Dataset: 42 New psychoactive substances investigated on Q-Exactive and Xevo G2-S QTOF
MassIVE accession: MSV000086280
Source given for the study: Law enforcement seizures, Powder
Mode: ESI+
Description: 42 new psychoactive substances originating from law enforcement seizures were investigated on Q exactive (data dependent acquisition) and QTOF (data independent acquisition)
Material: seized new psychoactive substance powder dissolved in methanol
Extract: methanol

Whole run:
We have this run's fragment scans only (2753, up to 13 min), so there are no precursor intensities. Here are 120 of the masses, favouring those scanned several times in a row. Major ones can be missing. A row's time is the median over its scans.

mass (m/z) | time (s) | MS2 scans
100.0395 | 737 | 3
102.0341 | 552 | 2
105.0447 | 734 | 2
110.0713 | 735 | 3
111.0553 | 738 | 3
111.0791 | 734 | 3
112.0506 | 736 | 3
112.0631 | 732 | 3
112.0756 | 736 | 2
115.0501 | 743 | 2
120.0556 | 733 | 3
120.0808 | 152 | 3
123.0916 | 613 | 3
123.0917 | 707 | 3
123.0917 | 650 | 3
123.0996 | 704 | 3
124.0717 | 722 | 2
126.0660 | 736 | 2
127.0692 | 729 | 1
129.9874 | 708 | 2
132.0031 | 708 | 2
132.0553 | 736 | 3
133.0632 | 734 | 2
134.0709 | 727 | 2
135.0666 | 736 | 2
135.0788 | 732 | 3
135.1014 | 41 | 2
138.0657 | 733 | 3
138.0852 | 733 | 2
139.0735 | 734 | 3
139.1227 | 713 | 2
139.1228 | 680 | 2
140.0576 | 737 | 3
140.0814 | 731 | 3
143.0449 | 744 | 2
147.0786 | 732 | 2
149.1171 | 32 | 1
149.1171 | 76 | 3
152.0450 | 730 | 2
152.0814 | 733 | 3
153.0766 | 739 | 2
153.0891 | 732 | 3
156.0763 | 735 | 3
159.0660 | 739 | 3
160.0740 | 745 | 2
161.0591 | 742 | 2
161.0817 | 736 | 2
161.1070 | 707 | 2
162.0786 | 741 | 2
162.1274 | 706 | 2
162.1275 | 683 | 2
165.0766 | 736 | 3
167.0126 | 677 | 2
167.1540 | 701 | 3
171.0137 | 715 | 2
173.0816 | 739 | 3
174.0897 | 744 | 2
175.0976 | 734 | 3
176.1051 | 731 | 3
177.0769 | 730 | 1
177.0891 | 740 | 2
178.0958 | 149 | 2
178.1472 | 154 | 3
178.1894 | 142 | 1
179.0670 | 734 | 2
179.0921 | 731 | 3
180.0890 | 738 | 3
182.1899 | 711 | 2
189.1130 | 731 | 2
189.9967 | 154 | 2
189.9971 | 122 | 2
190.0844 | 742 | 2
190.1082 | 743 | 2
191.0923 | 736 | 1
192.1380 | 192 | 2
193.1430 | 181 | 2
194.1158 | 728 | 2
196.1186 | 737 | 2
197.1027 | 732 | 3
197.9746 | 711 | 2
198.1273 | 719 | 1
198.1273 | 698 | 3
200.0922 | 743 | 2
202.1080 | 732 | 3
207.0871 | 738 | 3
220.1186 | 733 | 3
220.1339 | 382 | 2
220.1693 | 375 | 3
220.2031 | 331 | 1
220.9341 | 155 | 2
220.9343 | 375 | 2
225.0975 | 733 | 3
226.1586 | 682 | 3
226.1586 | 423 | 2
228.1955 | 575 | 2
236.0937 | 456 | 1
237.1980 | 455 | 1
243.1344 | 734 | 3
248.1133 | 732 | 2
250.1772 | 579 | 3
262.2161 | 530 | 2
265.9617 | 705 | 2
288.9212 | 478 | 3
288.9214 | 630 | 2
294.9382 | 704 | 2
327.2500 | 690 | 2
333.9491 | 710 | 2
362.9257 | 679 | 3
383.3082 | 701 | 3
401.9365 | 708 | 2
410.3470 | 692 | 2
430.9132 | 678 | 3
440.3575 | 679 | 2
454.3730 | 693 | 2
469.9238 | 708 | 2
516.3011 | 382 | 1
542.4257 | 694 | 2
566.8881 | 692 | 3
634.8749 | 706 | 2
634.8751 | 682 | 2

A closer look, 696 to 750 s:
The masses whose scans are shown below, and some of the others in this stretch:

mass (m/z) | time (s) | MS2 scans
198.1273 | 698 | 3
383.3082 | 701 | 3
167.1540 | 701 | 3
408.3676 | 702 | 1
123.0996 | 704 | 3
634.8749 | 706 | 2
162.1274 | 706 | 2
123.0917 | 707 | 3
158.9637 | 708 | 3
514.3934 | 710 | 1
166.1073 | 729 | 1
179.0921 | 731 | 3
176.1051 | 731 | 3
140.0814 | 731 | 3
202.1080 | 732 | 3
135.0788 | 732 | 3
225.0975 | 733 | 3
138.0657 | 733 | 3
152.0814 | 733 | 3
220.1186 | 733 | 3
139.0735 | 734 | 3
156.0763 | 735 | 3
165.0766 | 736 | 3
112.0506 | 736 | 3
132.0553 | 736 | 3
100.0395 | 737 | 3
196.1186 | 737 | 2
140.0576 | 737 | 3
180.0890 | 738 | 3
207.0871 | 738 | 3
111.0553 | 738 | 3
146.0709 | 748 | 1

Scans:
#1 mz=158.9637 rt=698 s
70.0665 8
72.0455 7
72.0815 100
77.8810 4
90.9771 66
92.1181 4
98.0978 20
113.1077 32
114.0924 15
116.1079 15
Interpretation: No confident formula. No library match.

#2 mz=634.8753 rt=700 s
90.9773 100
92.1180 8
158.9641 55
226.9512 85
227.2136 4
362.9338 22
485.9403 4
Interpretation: Reads as salt cluster ion.

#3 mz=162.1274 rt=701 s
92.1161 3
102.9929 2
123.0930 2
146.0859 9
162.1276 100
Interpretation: Best ion formula, uncertain: C11H16N+. This scan alone may not settle the call.

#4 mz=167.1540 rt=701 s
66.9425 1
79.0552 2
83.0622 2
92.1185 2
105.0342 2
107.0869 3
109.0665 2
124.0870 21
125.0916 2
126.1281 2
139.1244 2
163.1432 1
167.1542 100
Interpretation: Neutral losses: C2H4 to 139.1244. By mass alone: 139.1244 C8H15N2+, 126.1281 C8H16N+, 107.0869 C8H11+, 79.0552 C6H7+. No confident formula. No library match.

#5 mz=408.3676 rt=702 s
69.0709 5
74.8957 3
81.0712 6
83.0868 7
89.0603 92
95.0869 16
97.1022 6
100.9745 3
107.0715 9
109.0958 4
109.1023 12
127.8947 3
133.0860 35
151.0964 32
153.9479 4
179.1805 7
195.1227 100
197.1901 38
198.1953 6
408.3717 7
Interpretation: Tentatively 2-[2-[2-(2-tetradecoxyethoxy)ethoxy]ethoxy]ethanol, CCCCCCCCCCCCCCOCCOCCOCCOCCO or a related isomer (C22H46O5, [M+NH4]+). Likely class: Organooxygen compounds.
Fragment ions:
  408.3717 precursor
  197.1901 C13H25O+
  195.1227 C8H19O5+
  179.1805 C13H23+
  151.0964 C6H15O4+
  109.1023 C8H13+
  107.0715 C4H11O3+
  97.1022 C7H13+
  95.0869 C7H11+
  83.0868 C6H11+
  81.0712 C6H9+
  69.0709 C5H9+

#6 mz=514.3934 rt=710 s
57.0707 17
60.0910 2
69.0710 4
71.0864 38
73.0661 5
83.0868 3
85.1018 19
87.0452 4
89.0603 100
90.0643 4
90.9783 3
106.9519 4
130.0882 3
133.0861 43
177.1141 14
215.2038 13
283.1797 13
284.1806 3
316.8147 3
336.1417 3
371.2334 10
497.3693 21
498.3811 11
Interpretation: Likely formula C25H52O9 ([M+NH4]+, ion C25H56NO9+). Likely class: Organooxygen compounds.
Candidates for C25H52O9 [M+NH4]+, with the chance of each:
  CCCCCCCCCOCCOCCOCCOCCOCCOCCOCCOCCO 46%
  CC(C)CCCCCCOCCOCCOCCOCCOCCOCCOCCOCCO (in silico) 3%
  something else 51%
Fragment ions:
  497.3693 C25H53O9+ loss of NH3
  177.1141 C8H17O4+
  133.0861 C6H13O3+
  89.0603 C4H9O2+
  87.0452 C4H7O2+
  85.1018 C6H13+
  73.0661 C4H9O+
  71.0864 C5H11+
  69.0710 C5H9+
  57.0707 C4H9+

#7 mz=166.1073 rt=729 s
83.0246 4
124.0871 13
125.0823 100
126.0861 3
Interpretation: Ion formula C7H12N5+; adduct and structure open.
Fragment ions:
  125.0823 C5H9N4+ loss of C2H3N
  124.0871 C6H10N3+ loss of CH2N2

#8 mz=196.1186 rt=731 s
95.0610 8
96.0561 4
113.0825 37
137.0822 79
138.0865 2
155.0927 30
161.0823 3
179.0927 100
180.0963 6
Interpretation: Ion formula C8H14N5O+; adduct and structure open.
Fragment ions:
  179.0927 C8H11N4O+ loss of NH3
  155.0927 C6H11N4O+ loss of C2H3N
  137.0822 C6H9N4+ loss of C2H5NO
  113.0825 C4H9N4+ loss of C4H5NO
  96.0561 C4H6N3+
  95.0610 C5H7N2+

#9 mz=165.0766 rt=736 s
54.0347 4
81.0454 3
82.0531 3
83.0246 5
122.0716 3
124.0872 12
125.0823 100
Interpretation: Best ion formula, uncertain: C7H9N4O+. Possibly formed in the source.
Fragment ions:
  83.0246 C3H3N2O+ loss of C4H6N2

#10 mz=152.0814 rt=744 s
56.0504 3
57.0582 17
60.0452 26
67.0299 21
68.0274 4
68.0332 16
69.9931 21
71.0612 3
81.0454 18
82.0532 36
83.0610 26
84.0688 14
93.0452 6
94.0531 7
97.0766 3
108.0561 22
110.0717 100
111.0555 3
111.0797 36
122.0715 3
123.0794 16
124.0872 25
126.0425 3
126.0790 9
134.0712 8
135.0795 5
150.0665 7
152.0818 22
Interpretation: Ion formula C7H10N3O+; adduct and structure open.
Fragment ions:
  152.0818 precursor
  134.0712 C7H8N3+ loss of H2O
  124.0872 C6H10N3+ loss of CO
  110.0717 C5H8N3+ loss of C2H2O
  108.0561 C5H6N3+ loss of C2H4O
  93.0452 C5H5N2+ loss of C2H5NO
  83.0610 C4H7N2+ loss of C3H3NO
  81.0454 C4H5N2+ loss of C3H5NO
  67.0299 C3H3N2+ loss of C4H7NO
  60.0452 C2H6NO+ loss of C5H4N2

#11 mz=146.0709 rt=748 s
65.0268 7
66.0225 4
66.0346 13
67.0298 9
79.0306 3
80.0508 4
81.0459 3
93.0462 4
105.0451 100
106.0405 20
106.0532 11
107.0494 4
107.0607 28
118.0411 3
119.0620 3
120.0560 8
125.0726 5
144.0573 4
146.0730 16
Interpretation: Ion formula C8H8N3+; adduct and structure open.
Fragment ions:
  146.0730 precursor
  120.0560 C6H6N3+ loss of C2H2
  107.0607 C6H7N2+ loss of C2HN
  106.0405 C5H4N3+ loss of C3H4
  105.0451 C6H5N2+ loss of C2H3N
  67.0298 C3H3N2+ loss of C5H5N
  66.0346 C4H4N+ loss of C4H4N2

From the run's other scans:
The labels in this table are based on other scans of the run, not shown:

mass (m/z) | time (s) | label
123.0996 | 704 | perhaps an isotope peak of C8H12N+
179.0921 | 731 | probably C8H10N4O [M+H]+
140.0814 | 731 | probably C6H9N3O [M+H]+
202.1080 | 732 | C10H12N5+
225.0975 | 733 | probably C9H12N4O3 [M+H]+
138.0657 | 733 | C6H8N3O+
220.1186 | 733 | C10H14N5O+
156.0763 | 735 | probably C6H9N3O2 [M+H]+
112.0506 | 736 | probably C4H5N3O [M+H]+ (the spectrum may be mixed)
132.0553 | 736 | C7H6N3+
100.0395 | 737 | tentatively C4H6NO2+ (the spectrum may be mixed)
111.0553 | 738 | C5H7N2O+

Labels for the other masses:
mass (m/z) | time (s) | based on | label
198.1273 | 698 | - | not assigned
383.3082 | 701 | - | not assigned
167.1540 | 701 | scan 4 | not assigned
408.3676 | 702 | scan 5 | tentatively 2-[2-[2-(2-tetradecoxyethoxy)ethoxy]ethoxy]ethanol or an isomer, C22H46O5 [M+NH4]+, usually a lab contaminant
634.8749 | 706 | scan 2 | probably a salt cluster ion
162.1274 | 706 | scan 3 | tentatively C11H16N+
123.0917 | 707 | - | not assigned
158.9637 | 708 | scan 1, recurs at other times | not assigned (perhaps background, or a peak's tail)
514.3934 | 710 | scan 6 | probably C25H52O9 [M+NH4]+
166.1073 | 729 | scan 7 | C7H12N5+
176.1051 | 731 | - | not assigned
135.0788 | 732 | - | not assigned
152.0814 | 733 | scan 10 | C7H10N3O+
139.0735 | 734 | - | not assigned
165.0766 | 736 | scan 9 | tentatively C7H9N4O+
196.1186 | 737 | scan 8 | C8H14N5O+
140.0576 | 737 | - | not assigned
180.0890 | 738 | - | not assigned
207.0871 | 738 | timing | probably [M+H-H2O]+ of the molecule that gives 225.0975 (C9H12N4O3)
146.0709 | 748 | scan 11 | C8H8N3+

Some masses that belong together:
- At 733 s, 2 masses probably come from one molecule, C9H12N4O3: 225.0975 [M+H]+ and 207.0871 [M+H-H2O]+.